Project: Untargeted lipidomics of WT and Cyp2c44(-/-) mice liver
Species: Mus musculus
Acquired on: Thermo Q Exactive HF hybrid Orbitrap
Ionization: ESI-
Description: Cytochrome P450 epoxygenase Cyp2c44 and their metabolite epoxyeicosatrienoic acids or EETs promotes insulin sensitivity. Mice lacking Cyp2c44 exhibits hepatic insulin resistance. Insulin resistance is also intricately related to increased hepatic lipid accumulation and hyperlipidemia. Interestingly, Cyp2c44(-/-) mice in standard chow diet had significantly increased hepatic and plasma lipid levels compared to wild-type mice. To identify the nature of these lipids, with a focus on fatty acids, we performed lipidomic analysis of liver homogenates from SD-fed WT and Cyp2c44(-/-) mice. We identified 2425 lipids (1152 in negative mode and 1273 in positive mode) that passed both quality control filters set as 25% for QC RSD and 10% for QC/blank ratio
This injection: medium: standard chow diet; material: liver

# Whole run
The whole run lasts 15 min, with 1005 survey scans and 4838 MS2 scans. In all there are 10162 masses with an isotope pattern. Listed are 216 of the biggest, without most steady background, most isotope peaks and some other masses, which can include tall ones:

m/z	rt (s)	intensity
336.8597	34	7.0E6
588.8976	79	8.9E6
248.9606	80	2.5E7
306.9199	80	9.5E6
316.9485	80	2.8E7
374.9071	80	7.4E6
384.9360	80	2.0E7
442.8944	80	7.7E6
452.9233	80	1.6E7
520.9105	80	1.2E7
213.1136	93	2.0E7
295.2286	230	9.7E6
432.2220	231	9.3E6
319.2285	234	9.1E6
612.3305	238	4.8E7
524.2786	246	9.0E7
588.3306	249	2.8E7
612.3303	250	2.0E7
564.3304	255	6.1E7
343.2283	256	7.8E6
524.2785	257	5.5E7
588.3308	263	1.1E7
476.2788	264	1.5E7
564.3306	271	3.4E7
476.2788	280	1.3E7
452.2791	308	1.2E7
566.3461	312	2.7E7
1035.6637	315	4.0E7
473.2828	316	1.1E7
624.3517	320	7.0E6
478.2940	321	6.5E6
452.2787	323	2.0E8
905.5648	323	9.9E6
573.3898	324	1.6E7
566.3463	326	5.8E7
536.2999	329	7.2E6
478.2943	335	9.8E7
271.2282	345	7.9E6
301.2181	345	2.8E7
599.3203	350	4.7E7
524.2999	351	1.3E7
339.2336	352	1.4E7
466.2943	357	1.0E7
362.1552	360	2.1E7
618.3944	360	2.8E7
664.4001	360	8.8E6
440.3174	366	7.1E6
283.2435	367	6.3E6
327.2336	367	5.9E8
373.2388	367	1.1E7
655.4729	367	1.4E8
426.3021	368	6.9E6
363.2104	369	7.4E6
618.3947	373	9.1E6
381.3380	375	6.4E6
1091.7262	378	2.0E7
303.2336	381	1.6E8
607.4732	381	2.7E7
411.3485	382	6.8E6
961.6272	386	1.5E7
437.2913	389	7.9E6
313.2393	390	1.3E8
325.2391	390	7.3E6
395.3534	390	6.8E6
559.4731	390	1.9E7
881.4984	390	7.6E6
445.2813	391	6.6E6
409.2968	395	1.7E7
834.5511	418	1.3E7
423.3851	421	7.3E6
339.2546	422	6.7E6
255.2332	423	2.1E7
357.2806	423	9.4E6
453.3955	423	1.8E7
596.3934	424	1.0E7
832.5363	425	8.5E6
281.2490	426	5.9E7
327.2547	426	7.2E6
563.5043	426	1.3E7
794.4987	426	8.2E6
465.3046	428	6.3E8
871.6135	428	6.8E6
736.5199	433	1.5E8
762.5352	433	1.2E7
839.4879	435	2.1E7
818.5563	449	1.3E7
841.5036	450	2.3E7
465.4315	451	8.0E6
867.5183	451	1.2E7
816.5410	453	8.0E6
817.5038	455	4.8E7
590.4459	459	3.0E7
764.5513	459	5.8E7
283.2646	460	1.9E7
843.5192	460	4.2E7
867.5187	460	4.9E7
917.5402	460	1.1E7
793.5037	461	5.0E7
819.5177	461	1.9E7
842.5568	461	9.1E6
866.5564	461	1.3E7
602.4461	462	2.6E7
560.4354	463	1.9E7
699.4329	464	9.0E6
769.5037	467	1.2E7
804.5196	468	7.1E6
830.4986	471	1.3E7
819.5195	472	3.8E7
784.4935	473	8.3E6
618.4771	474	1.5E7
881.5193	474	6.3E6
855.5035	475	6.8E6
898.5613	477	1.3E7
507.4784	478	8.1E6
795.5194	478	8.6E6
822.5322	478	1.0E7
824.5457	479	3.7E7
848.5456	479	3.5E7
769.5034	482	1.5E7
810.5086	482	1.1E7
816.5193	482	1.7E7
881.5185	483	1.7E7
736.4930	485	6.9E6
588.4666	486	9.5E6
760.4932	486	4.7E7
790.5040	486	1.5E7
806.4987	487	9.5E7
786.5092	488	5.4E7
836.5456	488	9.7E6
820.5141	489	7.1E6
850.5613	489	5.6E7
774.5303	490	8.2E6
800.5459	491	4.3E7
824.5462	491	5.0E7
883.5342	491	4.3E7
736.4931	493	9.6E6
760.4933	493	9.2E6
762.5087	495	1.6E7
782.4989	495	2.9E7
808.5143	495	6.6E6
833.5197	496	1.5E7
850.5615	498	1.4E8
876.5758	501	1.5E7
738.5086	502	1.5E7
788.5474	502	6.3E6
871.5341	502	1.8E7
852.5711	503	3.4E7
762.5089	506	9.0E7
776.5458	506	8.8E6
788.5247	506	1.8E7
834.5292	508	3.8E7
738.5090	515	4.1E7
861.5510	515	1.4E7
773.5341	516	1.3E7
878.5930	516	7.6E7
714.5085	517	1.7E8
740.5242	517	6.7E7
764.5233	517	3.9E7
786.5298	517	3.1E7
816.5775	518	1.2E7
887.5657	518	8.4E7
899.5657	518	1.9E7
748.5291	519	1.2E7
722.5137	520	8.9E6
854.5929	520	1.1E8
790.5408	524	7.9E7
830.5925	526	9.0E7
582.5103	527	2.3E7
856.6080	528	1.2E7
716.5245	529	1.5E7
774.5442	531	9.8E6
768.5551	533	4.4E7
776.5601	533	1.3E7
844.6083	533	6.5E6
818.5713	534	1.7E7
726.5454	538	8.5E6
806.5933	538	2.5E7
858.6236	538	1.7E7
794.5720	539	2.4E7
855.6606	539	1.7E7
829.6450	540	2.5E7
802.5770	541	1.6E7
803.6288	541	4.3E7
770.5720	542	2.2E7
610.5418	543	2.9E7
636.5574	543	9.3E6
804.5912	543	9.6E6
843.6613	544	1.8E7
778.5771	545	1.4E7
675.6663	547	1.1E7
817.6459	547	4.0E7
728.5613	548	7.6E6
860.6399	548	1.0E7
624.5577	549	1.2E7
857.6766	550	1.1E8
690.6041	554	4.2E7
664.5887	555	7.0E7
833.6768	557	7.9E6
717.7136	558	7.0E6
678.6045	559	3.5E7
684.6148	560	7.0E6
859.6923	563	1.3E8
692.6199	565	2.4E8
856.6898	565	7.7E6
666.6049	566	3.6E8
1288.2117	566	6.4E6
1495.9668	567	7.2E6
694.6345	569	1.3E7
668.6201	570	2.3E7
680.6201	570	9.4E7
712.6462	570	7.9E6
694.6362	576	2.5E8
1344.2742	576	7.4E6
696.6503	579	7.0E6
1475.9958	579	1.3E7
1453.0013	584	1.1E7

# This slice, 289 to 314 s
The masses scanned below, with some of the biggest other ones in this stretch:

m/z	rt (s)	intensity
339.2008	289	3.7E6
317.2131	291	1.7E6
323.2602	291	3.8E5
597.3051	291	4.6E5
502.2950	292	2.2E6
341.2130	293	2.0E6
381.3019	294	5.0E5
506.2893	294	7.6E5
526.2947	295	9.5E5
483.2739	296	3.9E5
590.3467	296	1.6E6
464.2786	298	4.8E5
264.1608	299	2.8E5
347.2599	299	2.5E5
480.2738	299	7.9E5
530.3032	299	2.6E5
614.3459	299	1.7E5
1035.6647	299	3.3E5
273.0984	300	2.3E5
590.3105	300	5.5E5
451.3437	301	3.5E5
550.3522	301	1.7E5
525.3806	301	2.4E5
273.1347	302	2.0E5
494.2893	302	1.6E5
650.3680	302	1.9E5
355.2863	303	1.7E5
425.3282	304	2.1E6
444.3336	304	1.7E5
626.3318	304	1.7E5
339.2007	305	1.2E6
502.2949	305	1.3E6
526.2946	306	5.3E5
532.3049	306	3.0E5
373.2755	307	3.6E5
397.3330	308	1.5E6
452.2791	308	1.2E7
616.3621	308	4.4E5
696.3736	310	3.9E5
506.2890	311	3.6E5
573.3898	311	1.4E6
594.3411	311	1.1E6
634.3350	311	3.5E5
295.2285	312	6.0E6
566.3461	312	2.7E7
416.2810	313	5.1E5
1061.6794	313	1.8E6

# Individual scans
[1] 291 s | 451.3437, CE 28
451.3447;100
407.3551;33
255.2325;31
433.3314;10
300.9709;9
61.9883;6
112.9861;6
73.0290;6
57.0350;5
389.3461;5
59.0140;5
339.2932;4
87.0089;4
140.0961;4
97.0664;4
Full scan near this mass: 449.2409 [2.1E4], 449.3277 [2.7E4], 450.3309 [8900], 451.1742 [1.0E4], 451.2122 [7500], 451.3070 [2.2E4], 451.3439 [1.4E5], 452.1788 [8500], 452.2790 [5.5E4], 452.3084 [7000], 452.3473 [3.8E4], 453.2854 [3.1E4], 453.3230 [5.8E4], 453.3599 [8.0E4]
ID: Best ion formula, uncertain: C27H47O5-.
Assigned peaks: 57.0350 C3H5O-; 59.0140 C2H3O2-; 73.0290 C3H5O2-; 87.0089 C3H3O3-; 97.0664 C6H9O-; 255.2325 C16H31O2- (loss of C11H16O3); 407.3551 C26H47O3- (loss of CO2); 433.3314 C27H45O4- (loss of H2O); 451.3447 C27H47O5- (precursor)

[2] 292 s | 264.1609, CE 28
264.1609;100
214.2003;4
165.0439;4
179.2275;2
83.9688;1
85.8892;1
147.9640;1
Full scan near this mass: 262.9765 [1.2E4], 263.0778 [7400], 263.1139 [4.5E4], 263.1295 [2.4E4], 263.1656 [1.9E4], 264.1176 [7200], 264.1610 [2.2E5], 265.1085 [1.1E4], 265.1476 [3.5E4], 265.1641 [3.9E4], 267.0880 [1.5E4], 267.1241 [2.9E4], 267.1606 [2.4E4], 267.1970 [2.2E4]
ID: Best ion formula, uncertain: C15H22NO3-.

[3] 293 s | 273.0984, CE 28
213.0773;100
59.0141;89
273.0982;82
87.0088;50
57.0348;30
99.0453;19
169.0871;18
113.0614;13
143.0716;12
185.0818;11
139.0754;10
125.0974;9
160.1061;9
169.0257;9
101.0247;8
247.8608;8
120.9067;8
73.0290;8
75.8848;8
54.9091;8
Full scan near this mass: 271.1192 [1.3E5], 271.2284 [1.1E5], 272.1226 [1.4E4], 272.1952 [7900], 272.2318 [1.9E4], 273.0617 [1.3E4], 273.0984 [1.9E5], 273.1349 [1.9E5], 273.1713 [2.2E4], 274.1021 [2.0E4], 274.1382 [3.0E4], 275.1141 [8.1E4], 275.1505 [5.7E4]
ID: The ion is C12H17O7-.
Assigned peaks: 57.0348 C3H5O-; 59.0141 C2H3O2-; 73.0290 C3H5O2-; 87.0088 C3H3O3- (loss of C9H14O4); 99.0453 C5H7O2- (loss of C7H10O5); 101.0247 C4H5O3- (loss of C8H12O4); 113.0614 C6H9O2- (loss of C6H8O5); 125.0974 C8H13O- (loss of C4H4O6); 143.0716 C7H11O3- (loss of C5H6O4); 169.0871 C9H13O3- (loss of C3H4O4); 185.0818 C9H13O4- (loss of C3H4O3); 213.0773 C10H13O5- (loss of C2H4O2); 273.0982 C12H17O7- (precursor)

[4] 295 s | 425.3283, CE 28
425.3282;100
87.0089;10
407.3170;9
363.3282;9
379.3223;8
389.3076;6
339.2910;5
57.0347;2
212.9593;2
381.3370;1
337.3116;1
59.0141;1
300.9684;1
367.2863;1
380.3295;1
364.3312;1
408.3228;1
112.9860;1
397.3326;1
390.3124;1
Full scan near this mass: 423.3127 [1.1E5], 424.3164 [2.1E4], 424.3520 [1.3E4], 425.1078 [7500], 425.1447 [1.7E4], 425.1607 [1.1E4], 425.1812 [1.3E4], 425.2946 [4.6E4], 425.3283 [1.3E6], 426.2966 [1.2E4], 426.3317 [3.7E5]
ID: The ion is C25H45O5-.
Assigned peaks: 57.0347 C3H5O-; 59.0141 C2H3O2-; 87.0089 C3H3O3-; 337.3116 C22H41O2- (loss of C3H4O3); 339.2910 C21H39O3- (loss of C4H6O2); 363.3282 C24H43O2- (loss of CH2O3); 367.2863 C22H39O4- (loss of C3H6O); 379.3223 C24H43O3- (loss of CH2O2); 381.3370 C24H45O3- (loss of CO2); 389.3076 C25H41O3- (loss of 2 H2O); 397.3326 C24H45O4- (loss of CO); 407.3170 C25H43O4- (loss of H2O); 425.3282 C25H45O5- (precursor)

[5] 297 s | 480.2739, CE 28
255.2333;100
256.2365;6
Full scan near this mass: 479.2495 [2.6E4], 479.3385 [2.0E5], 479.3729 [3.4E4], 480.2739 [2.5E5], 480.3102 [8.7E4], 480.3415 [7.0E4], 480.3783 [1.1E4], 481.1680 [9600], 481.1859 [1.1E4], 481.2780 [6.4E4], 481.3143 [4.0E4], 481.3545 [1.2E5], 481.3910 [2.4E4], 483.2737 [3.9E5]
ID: Likely formula C22H44NO8P ([M-H]-, ion C22H43NO8P-). Likely class: Glycerophospholipids.
Structure candidates for C22H44NO8P [M-H]-, most likely first: CCCCCCCCCCCCCCCC(=O)OCC(O)COP(=O)(O)OCCNC=O (in silico): 0.10; CCCCCCCCCCCCCCCC(=O)OCC(COP(=O)(O)OCCN)OC=O (in silico): 0.07; none of these: 0.83
Assigned peaks: 255.2333 C16H31O2-

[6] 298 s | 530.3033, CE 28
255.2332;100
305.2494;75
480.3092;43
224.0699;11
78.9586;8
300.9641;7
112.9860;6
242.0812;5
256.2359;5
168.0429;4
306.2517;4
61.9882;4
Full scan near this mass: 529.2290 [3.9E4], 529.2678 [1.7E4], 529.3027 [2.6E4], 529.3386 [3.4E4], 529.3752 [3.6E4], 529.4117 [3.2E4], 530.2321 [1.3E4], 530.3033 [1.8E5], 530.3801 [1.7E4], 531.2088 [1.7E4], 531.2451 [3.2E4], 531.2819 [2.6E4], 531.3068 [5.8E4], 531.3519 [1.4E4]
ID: Probably LPC 16:0, C24H50NO7P, as [M+Cl]-.
Assigned peaks: 255.2332 C16H31O2-

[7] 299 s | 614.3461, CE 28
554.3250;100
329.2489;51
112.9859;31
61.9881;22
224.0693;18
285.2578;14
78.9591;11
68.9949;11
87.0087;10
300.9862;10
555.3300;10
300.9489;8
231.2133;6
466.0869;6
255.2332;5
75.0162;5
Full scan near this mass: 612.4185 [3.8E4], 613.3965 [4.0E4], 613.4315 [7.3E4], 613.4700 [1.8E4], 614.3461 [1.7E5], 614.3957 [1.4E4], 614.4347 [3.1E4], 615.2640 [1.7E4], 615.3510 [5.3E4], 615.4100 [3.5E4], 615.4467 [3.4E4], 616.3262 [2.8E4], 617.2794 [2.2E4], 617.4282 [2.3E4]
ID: lysophosphatidylcholine; LPC 22:5; C30H52NO7P; [M+HCOO]-.
Assigned peaks: 78.9591 O3P-; 87.0087 C3H3O3-; 224.0693 C7H15NO5P-; 255.2332 C16H31O2-; 329.2489 C22H33O2-; 554.3250 C29H49NO7P- (loss of C2H4O2)

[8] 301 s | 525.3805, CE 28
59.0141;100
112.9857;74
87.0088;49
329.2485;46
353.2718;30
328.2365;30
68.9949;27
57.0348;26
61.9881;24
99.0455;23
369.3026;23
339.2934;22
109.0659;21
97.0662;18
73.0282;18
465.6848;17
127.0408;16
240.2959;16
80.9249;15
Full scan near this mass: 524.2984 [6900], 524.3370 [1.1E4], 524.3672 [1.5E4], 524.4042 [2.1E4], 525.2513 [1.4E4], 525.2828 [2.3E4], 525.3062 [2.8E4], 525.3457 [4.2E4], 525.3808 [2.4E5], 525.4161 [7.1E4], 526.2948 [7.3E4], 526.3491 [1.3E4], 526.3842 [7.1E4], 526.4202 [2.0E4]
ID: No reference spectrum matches. No confident formula. By mass alone: 127.0408 C6H7O3-, 109.0659 C7H9O-, 99.0455 C5H7O2-, 97.0662 C6H9O-, 87.0088 C3H3O3-, 59.0141 C2H3O2-, 57.0348 C3H5O-.

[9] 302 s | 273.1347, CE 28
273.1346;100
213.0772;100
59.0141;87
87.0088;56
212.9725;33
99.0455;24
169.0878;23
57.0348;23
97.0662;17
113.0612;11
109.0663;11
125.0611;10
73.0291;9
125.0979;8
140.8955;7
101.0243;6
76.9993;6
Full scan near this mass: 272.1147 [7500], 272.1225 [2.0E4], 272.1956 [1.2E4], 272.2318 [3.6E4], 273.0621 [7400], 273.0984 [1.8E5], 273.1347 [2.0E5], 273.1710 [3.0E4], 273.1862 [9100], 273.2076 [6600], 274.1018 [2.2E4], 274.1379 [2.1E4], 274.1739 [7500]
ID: The ion is C13H21O6-.
Assigned peaks: 57.0348 C3H5O-; 59.0141 C2H3O2-; 73.0291 C3H5O2-; 87.0088 C3H3O3- (loss of C10H18O3); 97.0662 C6H9O- (loss of C7H12O5); 99.0455 C5H7O2- (loss of C8H14O4); 101.0243 C4H5O3- (loss of C9H16O3); 109.0663 C7H9O- (loss of C6H12O5); 113.0612 C6H9O2- (loss of C7H12O4); 125.0611 C7H9O2- (loss of C6H12O4); 125.0979 C8H13O- (loss of C5H8O5); 169.0878 C9H13O3- (loss of C4H8O3); 213.0772 C10H13O5- (loss of C3H8O); 273.1346 C13H21O6- (precursor)

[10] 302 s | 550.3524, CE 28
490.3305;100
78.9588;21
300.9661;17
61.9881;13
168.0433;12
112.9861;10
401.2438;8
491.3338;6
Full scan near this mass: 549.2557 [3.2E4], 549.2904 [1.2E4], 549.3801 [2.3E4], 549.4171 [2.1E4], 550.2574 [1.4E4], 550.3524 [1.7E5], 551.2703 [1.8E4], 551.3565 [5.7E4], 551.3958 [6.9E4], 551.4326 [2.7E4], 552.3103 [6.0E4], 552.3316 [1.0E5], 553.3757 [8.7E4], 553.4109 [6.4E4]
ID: The ion is C27H53NO8P-. Likely class: Glycerophospholipids.
Assigned peaks: 78.9588 O3P-; 168.0433 C4H11NO4P-; 490.3305 C25H49NO6P- (loss of C2H4O2)

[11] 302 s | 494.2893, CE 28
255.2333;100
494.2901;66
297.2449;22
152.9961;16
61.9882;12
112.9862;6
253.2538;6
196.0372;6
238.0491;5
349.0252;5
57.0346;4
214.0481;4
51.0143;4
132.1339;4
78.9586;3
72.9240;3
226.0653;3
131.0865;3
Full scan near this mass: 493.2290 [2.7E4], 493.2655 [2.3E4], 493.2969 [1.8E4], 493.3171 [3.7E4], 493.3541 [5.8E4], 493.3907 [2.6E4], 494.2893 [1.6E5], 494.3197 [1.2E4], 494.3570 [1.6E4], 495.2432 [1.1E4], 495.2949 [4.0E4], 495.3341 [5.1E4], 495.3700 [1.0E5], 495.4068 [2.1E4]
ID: The ion is C23H45NO8P-. Likely class: Glycerophospholipids.
Assigned peaks: 152.9961 C3H6O5P-; 238.0491 C7H13NO6P-; 253.2538 C17H33O-; 255.2333 C16H31O2-; 297.2449 C18H33O3- (loss of C5H12NO5P); 494.2901 C23H45NO8P- (precursor)

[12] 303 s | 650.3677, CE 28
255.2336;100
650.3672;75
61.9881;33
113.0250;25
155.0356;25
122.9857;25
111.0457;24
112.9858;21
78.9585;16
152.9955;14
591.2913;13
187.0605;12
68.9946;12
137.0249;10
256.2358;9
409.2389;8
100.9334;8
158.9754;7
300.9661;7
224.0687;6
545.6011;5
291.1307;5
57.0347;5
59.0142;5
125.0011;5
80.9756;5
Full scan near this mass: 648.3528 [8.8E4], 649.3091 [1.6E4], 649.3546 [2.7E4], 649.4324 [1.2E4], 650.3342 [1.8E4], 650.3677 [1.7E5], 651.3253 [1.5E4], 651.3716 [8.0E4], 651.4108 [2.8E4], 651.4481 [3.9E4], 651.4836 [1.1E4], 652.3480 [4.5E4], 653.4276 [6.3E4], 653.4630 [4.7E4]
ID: The ion is C31H57NO11P-. Likely class: Glycerophospholipids.
Assigned peaks: 57.0347 C3H5O-; 59.0142 C2H3O2-; 78.9585 O3P-; 80.9756 H2O3P-; 111.0457 C6H7O2-; 113.0250 C5H5O3-; 122.9857 C2H4O4P-; 125.0011 C2H6O4P-; 137.0249 C7H5O3-; 152.9955 C3H6O5P-; 155.0356 C7H7O4-; 224.0687 C7H15NO5P-; 255.2336 C16H31O2-; 650.3672 C31H57NO11P- (precursor)

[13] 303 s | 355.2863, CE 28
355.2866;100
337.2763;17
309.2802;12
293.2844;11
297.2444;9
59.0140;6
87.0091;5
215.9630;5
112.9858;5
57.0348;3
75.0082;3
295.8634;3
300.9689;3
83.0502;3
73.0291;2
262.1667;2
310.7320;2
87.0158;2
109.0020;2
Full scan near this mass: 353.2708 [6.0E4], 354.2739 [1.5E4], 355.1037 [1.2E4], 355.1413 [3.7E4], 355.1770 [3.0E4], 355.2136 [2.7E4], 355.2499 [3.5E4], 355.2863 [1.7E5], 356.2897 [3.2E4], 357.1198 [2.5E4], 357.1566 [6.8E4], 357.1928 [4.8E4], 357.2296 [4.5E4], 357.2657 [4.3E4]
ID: The ion is C21H39O4-.
Assigned peaks: 57.0348 C3H5O-; 59.0140 C2H3O2-; 73.0291 C3H5O2-; 75.0082 C2H3O3-; 83.0502 C5H7O-; 87.0091 C3H3O3-; 293.2844 C20H37O- (loss of CH2O3); 297.2444 C18H33O3- (loss of C3H6O); 309.2802 C20H37O2- (loss of CH2O2); 337.2763 C21H37O3- (loss of H2O); 355.2866 C21H39O4- (precursor)

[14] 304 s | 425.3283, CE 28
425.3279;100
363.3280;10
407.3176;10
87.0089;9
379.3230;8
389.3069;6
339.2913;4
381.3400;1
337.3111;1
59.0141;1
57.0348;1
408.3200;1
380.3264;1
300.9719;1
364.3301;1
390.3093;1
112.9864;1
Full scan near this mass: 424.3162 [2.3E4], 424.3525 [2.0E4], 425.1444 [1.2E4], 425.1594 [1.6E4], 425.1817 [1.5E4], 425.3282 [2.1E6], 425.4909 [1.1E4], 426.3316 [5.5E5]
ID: The ion is C25H45O5-.
Assigned peaks: 57.0348 C3H5O-; 59.0141 C2H3O2-; 87.0089 C3H3O3-; 337.3111 C22H41O2- (loss of C3H4O3); 339.2913 C21H39O3- (loss of C4H6O2); 363.3280 C24H43O2- (loss of CH2O3); 379.3230 C24H43O3- (loss of CH2O2); 389.3069 C25H41O3- (loss of 2 H2O); 407.3176 C25H43O4- (loss of H2O); 425.3279 C25H45O5- (precursor)

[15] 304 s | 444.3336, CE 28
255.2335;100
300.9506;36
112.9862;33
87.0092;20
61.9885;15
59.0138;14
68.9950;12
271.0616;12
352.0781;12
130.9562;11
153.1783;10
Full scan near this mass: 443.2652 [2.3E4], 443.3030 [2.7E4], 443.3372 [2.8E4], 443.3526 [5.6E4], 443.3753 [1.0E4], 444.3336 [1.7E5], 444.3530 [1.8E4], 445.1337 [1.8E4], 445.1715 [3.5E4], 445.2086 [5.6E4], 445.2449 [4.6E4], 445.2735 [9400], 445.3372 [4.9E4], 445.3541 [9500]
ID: The ion is C24H46NO6-.
Assigned peaks: 59.0138 C2H3O2-; 87.0092 C3H3O3-; 255.2335 C16H31O2- (loss of C8H15NO4)

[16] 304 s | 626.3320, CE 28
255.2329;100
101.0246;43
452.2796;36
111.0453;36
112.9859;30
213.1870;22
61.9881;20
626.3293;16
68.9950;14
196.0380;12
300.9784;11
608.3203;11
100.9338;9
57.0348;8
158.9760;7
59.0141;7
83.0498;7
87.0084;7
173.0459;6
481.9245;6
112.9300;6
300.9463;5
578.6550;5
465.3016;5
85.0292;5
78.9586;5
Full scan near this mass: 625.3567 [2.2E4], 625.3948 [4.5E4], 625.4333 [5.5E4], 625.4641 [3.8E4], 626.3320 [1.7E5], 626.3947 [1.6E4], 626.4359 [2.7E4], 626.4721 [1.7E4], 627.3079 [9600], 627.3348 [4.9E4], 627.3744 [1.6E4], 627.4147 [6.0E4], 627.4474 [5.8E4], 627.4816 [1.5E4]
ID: Best ion formula, uncertain: C28H53NO12P-.
Assigned peaks: 57.0348 C3H5O-; 59.0141 C2H3O2-; 78.9586 O3P-; 83.0498 C5H7O-; 85.0292 C4H5O2-; 87.0084 C3H3O3-; 101.0246 C4H5O3-; 111.0453 C6H7O2-; 173.0459 C7H9O5-; 196.0380 C5H11NO5P-; 213.1870 C13H25O2-; 255.2329 C16H31O2-; 452.2796 C21H43NO7P- (loss of C7H10O5); 608.3203 C28H51NO11P- (loss of H2O); 626.3293 C28H53NO12P- (precursor)

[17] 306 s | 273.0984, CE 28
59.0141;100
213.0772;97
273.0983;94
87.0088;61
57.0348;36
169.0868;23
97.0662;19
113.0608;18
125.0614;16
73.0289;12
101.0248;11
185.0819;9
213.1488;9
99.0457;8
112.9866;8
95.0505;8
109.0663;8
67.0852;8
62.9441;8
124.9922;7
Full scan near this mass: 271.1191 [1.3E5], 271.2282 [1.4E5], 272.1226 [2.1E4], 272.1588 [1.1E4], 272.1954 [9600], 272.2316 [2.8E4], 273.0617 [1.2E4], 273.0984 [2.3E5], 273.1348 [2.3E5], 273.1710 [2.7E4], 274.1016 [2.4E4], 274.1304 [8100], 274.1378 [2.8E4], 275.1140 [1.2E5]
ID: The ion is C12H17O7-.
Assigned peaks: 57.0348 C3H5O-; 59.0141 C2H3O2-; 73.0289 C3H5O2-; 87.0088 C3H3O3- (loss of C9H14O4); 95.0505 C6H7O- (loss of C6H10O6); 97.0662 C6H9O- (loss of C6H8O6); 99.0457 C5H7O2- (loss of C7H10O5); 101.0248 C4H5O3- (loss of C8H12O4); 109.0663 C7H9O- (loss of C5H8O6); 113.0608 C6H9O2- (loss of C6H8O5); 125.0614 C7H9O2- (loss of C5H8O5); 169.0868 C9H13O3- (loss of C3H4O4); 185.0819 C9H13O4- (loss of C3H4O3); 213.0772 C10H13O5- (loss of C2H4O2); 273.0983 C12H17O7- (precursor)

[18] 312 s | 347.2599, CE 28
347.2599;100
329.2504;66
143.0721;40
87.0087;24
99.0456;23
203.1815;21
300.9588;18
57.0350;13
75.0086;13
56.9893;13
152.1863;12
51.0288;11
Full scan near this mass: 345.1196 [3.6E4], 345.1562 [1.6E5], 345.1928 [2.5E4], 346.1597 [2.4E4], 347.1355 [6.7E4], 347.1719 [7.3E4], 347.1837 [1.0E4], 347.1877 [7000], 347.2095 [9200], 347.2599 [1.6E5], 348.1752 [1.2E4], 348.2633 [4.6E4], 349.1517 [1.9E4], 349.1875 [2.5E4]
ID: The ion is C22H35O3-. Likely class: Fatty Acyls.
Assigned peaks: 57.0350 C3H5O-; 75.0086 C2H3O3-; 87.0087 C3H3O3-; 99.0456 C5H7O2-; 143.0721 C7H11O3-; 203.1815 C15H23- (loss of C7H12O3); 329.2504 C22H33O2- (loss of H2O); 347.2599 C22H35O3- (precursor)

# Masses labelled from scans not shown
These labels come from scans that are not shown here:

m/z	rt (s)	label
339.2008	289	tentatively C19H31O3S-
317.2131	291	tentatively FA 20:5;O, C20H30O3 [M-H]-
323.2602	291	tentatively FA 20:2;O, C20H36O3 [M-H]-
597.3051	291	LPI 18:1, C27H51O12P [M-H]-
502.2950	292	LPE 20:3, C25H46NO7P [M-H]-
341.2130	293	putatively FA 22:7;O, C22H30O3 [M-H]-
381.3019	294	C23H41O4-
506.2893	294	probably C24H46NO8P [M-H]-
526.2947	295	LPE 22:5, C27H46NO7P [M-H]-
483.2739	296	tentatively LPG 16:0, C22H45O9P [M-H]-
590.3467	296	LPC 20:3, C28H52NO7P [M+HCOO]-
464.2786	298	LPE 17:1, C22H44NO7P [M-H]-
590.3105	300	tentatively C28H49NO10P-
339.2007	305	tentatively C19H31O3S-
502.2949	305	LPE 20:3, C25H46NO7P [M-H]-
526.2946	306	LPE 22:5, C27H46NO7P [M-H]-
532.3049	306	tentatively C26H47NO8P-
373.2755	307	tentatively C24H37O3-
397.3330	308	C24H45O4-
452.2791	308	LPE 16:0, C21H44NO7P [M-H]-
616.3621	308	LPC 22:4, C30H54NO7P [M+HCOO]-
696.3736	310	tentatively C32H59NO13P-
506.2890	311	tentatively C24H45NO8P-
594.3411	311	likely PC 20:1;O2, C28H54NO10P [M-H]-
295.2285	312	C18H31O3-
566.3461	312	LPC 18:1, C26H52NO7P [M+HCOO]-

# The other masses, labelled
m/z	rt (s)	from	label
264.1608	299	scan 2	tentatively C15H22NO3-
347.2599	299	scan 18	C22H35O3-
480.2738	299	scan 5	probably C22H44NO8P [M-H]-
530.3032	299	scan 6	likely LPC 16:0, C24H50NO7P [M+Cl]-
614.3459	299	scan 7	LPC 22:5, C30H52NO7P [M+HCOO]-
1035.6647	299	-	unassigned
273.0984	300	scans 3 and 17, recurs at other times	C12H17O7- (perhaps background, or a peak's tail)
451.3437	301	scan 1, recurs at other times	tentatively C27H47O5- (perhaps background, or a peak's tail)
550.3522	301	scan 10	C27H53NO8P-
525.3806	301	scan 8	unassigned
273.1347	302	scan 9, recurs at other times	C13H21O6- (perhaps background, or a peak's tail)
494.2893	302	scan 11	C23H45NO8P-
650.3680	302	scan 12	C31H57NO11P-
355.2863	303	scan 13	C21H39O4-
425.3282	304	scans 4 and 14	C25H45O5-
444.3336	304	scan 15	C24H46NO6-
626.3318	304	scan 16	tentatively C28H53NO12P-
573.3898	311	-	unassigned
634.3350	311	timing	probably [M+HCOO+HCOONa]- of the molecule that gives 566.3461 (LPC 18:1)
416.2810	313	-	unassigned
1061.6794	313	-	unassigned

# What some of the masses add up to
- At 312 s, 2 masses probably come from one molecule, LPC 18:1 (C26H52NO7P): 566.3461 [M+HCOO]- and 634.3350 [M+HCOO+HCOONa]-.